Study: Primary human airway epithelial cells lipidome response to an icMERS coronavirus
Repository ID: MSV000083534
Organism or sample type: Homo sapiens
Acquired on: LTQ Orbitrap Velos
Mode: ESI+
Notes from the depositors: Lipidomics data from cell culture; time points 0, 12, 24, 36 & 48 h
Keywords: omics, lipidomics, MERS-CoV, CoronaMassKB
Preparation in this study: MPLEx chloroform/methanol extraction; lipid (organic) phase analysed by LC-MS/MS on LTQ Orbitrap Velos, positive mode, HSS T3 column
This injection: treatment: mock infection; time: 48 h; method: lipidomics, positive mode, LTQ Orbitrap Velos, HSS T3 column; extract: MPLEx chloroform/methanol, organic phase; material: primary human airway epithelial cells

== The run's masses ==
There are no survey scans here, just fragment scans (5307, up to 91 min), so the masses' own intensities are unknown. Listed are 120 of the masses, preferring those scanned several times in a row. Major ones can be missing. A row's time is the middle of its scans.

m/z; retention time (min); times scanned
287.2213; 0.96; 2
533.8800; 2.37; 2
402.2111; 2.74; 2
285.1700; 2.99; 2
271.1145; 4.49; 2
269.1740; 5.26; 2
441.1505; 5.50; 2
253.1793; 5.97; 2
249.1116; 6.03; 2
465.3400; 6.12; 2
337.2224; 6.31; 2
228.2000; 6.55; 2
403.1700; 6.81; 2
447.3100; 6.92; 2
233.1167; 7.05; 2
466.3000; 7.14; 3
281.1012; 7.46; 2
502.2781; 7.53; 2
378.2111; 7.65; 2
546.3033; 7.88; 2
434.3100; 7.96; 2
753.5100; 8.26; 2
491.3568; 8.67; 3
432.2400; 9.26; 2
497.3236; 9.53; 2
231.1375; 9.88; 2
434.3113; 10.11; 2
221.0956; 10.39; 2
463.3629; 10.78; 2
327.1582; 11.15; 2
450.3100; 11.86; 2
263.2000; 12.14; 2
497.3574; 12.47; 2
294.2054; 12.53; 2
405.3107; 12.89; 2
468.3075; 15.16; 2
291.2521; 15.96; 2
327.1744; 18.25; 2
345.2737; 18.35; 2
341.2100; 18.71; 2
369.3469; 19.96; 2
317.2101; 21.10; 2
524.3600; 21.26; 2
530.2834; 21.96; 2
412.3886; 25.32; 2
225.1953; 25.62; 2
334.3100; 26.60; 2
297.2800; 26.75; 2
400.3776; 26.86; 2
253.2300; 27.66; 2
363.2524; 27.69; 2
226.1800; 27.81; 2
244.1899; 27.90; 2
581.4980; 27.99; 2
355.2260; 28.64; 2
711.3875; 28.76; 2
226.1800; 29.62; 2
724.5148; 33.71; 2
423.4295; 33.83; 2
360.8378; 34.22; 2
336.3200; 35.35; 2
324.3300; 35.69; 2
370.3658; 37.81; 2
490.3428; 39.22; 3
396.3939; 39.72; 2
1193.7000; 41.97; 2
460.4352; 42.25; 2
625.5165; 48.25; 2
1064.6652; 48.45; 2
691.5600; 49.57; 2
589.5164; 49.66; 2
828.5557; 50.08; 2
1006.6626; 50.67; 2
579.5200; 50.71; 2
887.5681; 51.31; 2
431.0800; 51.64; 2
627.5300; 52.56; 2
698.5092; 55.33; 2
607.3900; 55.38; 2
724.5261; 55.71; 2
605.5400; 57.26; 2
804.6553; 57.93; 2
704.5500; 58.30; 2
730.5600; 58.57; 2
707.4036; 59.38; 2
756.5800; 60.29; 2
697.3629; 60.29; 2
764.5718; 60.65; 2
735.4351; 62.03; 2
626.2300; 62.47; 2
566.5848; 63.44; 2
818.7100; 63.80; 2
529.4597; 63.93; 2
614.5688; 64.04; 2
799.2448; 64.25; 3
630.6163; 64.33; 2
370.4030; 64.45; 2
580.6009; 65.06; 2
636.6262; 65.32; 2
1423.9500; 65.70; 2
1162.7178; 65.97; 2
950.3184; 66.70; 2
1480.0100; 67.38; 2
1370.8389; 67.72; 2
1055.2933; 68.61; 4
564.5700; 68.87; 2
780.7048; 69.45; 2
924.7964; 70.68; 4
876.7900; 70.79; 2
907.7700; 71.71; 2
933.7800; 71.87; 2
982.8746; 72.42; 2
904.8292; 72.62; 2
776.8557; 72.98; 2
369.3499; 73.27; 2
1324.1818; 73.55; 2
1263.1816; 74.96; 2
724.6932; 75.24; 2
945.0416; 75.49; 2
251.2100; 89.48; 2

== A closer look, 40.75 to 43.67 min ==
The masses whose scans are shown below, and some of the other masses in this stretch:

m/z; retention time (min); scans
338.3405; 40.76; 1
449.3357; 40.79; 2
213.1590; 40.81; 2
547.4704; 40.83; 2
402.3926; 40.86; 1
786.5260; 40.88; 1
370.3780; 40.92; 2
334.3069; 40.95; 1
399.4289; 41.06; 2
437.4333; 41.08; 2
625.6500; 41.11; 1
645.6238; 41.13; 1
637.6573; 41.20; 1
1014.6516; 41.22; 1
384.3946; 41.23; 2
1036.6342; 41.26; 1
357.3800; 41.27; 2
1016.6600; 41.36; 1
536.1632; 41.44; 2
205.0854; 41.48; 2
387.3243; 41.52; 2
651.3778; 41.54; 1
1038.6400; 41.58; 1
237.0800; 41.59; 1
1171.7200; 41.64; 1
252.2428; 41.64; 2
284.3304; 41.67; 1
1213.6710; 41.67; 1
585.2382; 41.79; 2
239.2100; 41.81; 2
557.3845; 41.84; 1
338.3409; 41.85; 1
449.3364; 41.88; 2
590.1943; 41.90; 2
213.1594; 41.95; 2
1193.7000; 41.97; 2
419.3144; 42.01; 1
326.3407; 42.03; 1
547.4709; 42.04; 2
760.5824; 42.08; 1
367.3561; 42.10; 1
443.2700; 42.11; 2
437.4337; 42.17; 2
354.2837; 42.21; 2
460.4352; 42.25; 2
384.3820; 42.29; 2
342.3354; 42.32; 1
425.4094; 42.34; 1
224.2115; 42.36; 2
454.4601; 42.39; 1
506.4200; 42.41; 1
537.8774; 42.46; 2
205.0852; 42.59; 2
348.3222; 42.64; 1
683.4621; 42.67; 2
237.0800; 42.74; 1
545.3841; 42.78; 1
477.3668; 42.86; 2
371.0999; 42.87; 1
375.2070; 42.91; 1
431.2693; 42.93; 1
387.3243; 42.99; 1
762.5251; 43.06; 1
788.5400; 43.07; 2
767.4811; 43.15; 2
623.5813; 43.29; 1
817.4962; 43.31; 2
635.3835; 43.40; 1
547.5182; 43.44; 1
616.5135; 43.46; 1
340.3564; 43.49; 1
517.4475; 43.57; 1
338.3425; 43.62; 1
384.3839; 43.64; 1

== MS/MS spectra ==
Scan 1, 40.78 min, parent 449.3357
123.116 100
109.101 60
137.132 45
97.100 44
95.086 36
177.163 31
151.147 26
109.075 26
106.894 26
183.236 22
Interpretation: Tentative composition C26H45N2O4+.
Peak assignments: m/z 95.086 C7H11+; m/z 97.100 C7H13+; m/z 109.075 C6H9N2+; m/z 109.101 C8H13+; m/z 123.116 C9H15+; m/z 137.132 C10H17+; m/z 151.147 C11H19+; m/z 177.163 C13H21+

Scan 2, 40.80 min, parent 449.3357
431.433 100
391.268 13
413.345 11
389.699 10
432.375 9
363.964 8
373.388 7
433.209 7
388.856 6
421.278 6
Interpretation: Tentative composition C26H45N2O4+. A better scan would help confirm this. Much of the strong signal is not assigned to this ion.

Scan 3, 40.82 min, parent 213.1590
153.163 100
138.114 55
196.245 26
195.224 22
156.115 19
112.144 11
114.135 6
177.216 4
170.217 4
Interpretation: Composition C11H21N2O2+; not identified further. A better scan would help confirm this.

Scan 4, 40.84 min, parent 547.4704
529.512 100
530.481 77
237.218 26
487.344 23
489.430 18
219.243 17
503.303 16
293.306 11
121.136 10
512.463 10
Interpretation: Tentative composition C35H63O4+. A better scan would help confirm this. Much of the strong signal is not assigned to this ion.

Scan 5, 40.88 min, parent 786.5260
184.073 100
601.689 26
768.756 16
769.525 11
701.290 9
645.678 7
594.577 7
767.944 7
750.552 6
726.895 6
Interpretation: Tentative composition C42H77NO10P+. Likely class: Glycerophospholipids.
Peak assignments: m/z 184.073 C5H15NO4P+; m/z 769.525 C42H76NO9P+•

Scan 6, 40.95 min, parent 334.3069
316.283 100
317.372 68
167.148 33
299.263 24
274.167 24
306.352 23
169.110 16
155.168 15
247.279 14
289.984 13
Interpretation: Unassigned.

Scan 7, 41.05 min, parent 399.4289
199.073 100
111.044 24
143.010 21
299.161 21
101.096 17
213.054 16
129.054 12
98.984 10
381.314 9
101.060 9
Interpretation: By mass alone: 111.044 C6H7O2+, 101.096 C6H13O+, 101.060 C5H9O2+.

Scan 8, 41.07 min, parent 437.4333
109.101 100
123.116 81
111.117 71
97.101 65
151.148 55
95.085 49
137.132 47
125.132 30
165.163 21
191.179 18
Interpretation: Ion C29H57O2+, likely [M+H]+ of C29H56O2; structure open.
Peak assignments: m/z 95.085 C7H11+; m/z 97.101 C7H13+; m/z 109.101 C8H13+; m/z 111.117 C8H15+; m/z 123.116 C9H15+; m/z 125.132 C9H17+; m/z 137.132 C10H17+; m/z 151.148 C11H19+; m/z 165.163 C12H21+; m/z 191.179 C14H23+

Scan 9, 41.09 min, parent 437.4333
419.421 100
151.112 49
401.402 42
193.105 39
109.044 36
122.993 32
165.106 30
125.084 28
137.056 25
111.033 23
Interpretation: Composition C29H57O2+; not identified further. A better scan would help confirm this. Much of the strong signal is not assigned to this ion.

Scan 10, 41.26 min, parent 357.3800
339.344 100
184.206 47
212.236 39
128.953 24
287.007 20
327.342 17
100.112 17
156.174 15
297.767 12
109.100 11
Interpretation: By mass alone: 156.174 C10H22N+, 100.112 C6H14N+.

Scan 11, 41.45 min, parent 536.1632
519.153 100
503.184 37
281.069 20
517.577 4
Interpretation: Likely siloxane background ion. A better scan would help confirm this.

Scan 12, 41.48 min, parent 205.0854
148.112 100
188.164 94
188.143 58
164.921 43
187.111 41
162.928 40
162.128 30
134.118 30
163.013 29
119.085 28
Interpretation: Tentative composition C12H13O3+. This spectrum alone may not be enough to confirm it.

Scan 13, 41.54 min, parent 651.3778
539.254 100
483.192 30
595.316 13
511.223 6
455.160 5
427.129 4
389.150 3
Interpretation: Precursor loses C4H8 to 595.316. Formula candidates: C39H56O6P+, score 0.53. The first would be C39H55O6P as [M+H]+. Assuming C39H56O6P+: peaks explained: 595.316 C35H48O6P+, 539.254 C31H40O6P+, 511.223 C29H36O6P+, 483.192 C27H32O6P+, 455.160 C25H28O6P+, 427.129 C23H24O6P+.

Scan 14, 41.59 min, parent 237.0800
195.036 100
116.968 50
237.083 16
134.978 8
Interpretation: Likely inorganic or metal-containing ion.

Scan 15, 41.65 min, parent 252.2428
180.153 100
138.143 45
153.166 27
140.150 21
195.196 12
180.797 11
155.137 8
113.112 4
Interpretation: Composition C15H30N3+; not identified further. A better scan would help confirm this. Much of the strong signal is not assigned to this ion.

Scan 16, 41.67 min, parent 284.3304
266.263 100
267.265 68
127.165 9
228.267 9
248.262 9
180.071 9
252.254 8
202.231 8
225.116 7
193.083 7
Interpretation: Tentative composition C19H42N+. Much of the strong signal is not assigned to this ion.

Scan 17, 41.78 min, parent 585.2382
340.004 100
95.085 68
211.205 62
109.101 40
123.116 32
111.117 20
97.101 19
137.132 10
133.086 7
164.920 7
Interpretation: By mass alone: 137.132 C10H17+, 123.116 C9H15+, 111.117 C8H15+, 109.101 C8H13+, 97.101 C7H13+, 95.085 C7H11+.

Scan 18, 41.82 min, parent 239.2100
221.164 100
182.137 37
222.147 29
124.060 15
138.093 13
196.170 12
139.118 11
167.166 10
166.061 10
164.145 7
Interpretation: Composition C14H27N2O+; not identified further. A better scan would help confirm this. Much of the strong signal is not assigned to this ion.

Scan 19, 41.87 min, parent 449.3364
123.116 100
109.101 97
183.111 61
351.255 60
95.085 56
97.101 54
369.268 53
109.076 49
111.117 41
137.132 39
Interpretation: Tentative composition C26H45N2O4+. A better scan would help confirm this.
Peak assignments: m/z 95.085 C7H11+; m/z 97.101 C7H13+; m/z 109.076 C6H9N2+; m/z 109.101 C8H13+; m/z 111.117 C8H15+; m/z 123.116 C9H15+; m/z 137.132 C10H17+; m/z 183.111 C9H15N2O2+; m/z 351.255 C24H33NO+•; m/z 369.268 C24H35NO2+•

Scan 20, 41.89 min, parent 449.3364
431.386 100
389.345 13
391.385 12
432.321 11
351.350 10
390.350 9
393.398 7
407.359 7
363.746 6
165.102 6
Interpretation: Tentative composition C26H45N2O4+. A better scan would help confirm this. Much of the strong signal is not assigned to this ion.

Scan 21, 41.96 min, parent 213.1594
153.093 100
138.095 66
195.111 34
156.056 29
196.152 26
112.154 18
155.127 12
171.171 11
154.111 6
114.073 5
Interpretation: Composition C11H21N2O2+; not identified further. A better scan would help confirm this. Much of the strong signal is not assigned to this ion.

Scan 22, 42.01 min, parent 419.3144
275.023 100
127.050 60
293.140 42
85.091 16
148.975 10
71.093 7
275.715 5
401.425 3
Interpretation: Tentative composition C26H43O4+. A better scan would help confirm this. Much of the strong signal is not assigned to this ion.

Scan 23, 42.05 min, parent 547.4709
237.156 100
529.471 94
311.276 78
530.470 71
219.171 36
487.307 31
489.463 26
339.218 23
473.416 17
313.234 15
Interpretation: Composition C35H63O4+; not identified further. A better scan would help confirm this. Much of the strong signal is not assigned to this ion.

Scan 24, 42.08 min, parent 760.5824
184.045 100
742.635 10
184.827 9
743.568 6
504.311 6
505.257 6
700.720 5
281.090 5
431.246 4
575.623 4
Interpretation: Composition C42H83NO8P+; not identified further.

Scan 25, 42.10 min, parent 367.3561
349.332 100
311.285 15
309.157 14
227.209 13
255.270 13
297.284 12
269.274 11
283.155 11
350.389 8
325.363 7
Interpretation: Tentative composition C24H47O2+. Much of the strong signal is not assigned to this ion.

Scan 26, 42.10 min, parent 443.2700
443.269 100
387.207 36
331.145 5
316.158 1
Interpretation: Precursor loses C4H8 to 387.207. Formula candidates: C28H40ClO2+, score 0.09.

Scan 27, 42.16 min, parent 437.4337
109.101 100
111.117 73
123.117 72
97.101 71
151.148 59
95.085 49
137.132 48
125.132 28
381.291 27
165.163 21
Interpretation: Ion C29H57O2+, likely [M+H]+ of C29H56O2; structure open.
Peak assignments: m/z 95.085 C7H11+; m/z 97.101 C7H13+; m/z 109.101 C8H13+; m/z 111.117 C8H15+; m/z 123.117 C9H15+; m/z 125.132 C9H17+; m/z 137.132 C10H17+; m/z 151.148 C11H19+; m/z 165.163 C12H21+

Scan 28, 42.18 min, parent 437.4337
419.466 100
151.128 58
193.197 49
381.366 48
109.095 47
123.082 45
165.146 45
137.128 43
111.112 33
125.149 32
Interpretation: Composition C29H57O2+; not identified further. A better scan would help confirm this. Much of the strong signal is not assigned to this ion.

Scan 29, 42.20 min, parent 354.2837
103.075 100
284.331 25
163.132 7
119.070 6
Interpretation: Tentative composition C17H40NO6+. Likely class: Organooxygen compounds.
Candidates for C17H36O6 [M+NH4]+, with the chance of each: CCCCOCCOCCOCOCCOCCOCCCC: 0.30; none of these: 0.70
Peak assignments: m/z 103.075 C5H11O2+; m/z 119.070 C5H11O3+; m/z 163.132 C8H19O3+

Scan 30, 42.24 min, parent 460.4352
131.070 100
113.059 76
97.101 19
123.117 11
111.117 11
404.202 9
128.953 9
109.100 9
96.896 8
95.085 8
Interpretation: Formula candidates: C27H58NO4+, score 0.62. Assuming C27H58NO4+: peaks explained: 131.070 C6H11O3+, 123.117 C9H15+, 113.059 C6H9O2+, 111.117 C8H15+, 109.100 C8H13+, 97.101 C7H13+, 95.085 C7H11+.

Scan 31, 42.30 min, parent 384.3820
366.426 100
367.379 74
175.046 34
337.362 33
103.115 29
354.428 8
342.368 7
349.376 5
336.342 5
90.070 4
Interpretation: Tentative composition C24H50NO2+. Much of the strong signal is not assigned to this ion.

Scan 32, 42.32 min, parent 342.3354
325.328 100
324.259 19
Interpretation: Tentative composition C21H44NO2+. Much of the strong signal is not assigned to this ion.

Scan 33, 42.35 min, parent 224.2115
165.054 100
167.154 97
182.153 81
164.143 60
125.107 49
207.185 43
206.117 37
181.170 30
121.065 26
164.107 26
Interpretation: Tentative composition C13H26N3+. This spectrum alone may not be enough to confirm it.
Peak assignments: m/z 125.107 C7H13N2+; m/z 164.143 C11H18N+; m/z 167.154 C10H19N2+; m/z 181.170 C11H21N2+; m/z 207.185 C13H23N2+

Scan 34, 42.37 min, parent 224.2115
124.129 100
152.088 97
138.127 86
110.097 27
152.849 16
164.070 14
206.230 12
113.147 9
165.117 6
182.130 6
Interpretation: By mass alone: 138.127 C9H16N+, 110.097 C7H12N+.

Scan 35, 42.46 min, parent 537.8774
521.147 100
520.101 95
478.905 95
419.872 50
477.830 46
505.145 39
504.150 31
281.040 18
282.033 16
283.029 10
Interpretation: Likely inorganic or metal-containing ion. A better scan would help confirm this.

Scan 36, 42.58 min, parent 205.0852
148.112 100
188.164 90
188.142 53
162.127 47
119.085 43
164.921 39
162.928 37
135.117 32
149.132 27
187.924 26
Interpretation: Tentative composition C12H13O3+. This spectrum alone may not be enough to confirm it.

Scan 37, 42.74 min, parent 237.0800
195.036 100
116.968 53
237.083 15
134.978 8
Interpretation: Likely inorganic or metal-containing ion.

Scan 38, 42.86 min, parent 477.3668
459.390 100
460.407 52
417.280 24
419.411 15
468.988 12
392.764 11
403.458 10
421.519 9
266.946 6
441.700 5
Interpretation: Tentative composition C28H49N2O4+. A better scan would help confirm this. Much of the strong signal is not assigned to this ion.

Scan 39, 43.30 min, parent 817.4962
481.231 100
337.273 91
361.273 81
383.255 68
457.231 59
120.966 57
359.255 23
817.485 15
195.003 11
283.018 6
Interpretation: Tentative composition C44H75NaO10P+.
Peak assignments: m/z 195.003 C3H9NaO6P+; m/z 283.018 C6H13NaO9P+; m/z 337.273 C21H37O3+; m/z 359.255 C21H36NaO3+; m/z 457.231 C21H39NaO7P+; m/z 481.231 C23H39NaO7P+

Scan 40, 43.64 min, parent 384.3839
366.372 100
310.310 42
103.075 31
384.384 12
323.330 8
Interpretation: Tentatively the lipid NAE 22:0 (C24H49NO2, [M+H]+).
Peak assignments: m/z 103.075 C5H11O2+; m/z 310.310 C20H40NO+; m/z 323.330 C22H43O+; m/z 366.372 C24H48NO+; m/z 384.384 precursor

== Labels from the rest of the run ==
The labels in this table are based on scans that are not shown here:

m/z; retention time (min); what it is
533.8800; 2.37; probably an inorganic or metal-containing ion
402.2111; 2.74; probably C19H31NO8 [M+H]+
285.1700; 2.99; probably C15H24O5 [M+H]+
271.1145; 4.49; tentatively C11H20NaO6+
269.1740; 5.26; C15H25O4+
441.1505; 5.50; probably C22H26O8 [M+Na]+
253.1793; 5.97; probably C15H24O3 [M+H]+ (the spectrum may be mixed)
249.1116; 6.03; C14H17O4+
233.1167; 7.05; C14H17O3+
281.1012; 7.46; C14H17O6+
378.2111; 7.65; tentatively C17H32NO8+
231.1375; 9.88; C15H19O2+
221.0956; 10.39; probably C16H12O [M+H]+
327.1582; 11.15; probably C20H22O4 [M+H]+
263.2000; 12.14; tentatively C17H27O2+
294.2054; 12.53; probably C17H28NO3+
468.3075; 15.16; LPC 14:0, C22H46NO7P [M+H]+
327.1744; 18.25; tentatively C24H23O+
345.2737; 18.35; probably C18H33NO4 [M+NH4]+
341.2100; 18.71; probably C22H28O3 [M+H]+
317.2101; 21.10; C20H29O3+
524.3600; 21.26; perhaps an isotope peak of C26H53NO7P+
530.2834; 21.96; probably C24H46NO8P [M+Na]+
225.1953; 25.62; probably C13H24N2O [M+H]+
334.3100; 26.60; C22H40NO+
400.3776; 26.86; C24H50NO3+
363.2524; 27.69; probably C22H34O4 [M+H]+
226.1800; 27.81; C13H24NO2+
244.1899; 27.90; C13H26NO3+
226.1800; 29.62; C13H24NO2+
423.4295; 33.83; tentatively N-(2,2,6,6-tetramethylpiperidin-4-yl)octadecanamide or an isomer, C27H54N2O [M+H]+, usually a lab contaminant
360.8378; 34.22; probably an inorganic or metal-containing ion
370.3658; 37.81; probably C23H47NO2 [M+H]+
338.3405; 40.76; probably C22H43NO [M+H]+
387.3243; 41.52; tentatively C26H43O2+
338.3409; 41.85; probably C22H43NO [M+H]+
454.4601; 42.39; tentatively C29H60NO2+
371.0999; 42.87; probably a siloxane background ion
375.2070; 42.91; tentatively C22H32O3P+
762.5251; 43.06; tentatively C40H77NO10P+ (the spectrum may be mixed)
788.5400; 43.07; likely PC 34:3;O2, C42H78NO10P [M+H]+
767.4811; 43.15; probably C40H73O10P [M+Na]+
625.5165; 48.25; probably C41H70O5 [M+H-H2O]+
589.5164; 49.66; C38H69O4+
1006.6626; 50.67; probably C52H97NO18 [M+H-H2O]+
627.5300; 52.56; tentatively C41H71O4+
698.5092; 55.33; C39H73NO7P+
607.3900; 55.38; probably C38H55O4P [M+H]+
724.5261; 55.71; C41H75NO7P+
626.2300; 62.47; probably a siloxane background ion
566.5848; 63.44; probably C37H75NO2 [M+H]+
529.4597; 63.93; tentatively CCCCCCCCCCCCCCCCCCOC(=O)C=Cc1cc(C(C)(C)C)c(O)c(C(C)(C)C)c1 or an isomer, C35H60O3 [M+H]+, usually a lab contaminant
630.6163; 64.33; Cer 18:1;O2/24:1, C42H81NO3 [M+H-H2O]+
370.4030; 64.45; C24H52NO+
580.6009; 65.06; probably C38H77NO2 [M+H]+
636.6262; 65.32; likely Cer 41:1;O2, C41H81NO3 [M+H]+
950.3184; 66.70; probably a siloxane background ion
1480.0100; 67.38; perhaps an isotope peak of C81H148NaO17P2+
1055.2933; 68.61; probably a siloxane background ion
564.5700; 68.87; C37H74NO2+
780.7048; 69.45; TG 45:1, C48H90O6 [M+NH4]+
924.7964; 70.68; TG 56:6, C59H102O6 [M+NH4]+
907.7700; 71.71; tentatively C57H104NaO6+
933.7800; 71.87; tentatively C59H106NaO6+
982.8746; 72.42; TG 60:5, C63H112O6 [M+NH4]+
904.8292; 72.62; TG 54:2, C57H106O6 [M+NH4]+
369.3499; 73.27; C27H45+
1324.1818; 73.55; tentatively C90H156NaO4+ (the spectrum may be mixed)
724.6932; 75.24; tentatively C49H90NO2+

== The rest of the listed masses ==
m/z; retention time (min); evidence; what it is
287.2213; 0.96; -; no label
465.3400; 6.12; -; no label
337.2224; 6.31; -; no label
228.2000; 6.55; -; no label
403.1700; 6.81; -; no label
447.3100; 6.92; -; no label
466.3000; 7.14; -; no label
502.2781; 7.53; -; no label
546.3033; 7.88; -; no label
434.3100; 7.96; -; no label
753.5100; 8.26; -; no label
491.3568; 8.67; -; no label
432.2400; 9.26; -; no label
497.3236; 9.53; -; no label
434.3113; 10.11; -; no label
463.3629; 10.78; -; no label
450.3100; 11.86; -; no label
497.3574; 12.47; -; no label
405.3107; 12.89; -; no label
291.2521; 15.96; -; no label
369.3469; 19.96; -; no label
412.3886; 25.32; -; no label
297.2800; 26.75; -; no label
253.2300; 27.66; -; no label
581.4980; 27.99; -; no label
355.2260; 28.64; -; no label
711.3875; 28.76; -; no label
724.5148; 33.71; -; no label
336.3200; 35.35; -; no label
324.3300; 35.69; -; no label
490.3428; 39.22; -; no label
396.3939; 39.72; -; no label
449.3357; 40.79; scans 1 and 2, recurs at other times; tentatively C26H45N2O4+ (perhaps background, or a peak's tail)
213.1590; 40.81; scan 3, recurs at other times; probably C11H21N2O2+ (perhaps background, or a peak's tail)
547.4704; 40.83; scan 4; tentatively C35H63O4+ (the spectrum may be mixed)
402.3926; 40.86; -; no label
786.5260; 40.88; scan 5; tentatively C42H77NO10P+
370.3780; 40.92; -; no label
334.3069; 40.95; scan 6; no label
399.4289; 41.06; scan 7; no label
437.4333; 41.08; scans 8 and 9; probably C29H56O2 [M+H]+
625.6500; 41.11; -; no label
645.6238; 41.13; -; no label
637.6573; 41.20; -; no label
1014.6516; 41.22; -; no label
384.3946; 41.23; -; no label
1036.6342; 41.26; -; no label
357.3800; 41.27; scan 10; no label
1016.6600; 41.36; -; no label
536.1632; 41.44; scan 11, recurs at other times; probably a siloxane background ion (perhaps background, or a peak's tail)
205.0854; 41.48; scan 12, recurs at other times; tentatively C12H13O3+ (perhaps background, or a peak's tail)
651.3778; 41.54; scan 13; no label
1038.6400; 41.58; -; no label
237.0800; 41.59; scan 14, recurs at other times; probably an inorganic or metal-containing ion (perhaps background, or a peak's tail)
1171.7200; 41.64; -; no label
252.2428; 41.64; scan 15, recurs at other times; probably C15H30N3+ (the spectrum may be mixed) (perhaps background, or a peak's tail)
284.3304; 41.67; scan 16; tentatively C19H42N+ (the spectrum may be mixed)
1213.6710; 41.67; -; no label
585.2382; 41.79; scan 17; no label
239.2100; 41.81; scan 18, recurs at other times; probably C14H27N2O+ (the spectrum may be mixed) (perhaps background, or a peak's tail)
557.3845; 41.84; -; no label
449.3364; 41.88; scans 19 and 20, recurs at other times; tentatively C26H45N2O4+ (perhaps background, or a peak's tail)
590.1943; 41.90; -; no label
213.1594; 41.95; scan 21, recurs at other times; probably C11H21N2O2+ (the spectrum may be mixed) (perhaps background, or a peak's tail)
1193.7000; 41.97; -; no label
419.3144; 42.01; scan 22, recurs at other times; tentatively C26H43O4+ (the spectrum may be mixed) (perhaps background, or a peak's tail)
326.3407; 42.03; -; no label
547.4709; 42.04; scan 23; probably C35H63O4+ (the spectrum may be mixed)
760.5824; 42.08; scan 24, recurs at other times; probably C42H83NO8P+ (perhaps background, or a peak's tail)
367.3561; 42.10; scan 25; tentatively C24H47O2+ (the spectrum may be mixed)
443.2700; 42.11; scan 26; no label
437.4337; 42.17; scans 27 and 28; probably C29H56O2 [M+H]+
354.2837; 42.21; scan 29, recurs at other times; tentatively C17H40NO6+ (perhaps background, or a peak's tail)
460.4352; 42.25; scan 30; no label
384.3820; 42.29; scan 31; tentatively C24H50NO2+ (the spectrum may be mixed)
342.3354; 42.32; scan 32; tentatively C21H44NO2+ (the spectrum may be mixed)
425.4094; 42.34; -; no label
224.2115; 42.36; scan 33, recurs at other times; tentatively C13H26N3+ (perhaps background, or a peak's tail)
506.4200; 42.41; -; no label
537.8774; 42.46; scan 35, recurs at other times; probably an inorganic or metal-containing ion (perhaps background, or a peak's tail)
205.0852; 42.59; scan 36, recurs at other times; tentatively C12H13O3+ (perhaps background, or a peak's tail)
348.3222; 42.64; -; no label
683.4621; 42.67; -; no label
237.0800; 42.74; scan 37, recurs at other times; probably an inorganic or metal-containing ion (perhaps background, or a peak's tail)
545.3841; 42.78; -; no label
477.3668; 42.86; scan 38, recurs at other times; tentatively C28H49N2O4+ (the spectrum may be mixed) (perhaps background, or a peak's tail)
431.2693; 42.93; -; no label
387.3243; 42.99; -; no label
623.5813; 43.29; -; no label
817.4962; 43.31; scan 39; tentatively C44H75NaO10P+
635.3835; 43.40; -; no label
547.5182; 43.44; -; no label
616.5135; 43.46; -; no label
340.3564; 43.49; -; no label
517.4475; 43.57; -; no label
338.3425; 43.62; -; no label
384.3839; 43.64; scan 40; tentatively NAE 22:0, C24H49NO2 [M+H]+
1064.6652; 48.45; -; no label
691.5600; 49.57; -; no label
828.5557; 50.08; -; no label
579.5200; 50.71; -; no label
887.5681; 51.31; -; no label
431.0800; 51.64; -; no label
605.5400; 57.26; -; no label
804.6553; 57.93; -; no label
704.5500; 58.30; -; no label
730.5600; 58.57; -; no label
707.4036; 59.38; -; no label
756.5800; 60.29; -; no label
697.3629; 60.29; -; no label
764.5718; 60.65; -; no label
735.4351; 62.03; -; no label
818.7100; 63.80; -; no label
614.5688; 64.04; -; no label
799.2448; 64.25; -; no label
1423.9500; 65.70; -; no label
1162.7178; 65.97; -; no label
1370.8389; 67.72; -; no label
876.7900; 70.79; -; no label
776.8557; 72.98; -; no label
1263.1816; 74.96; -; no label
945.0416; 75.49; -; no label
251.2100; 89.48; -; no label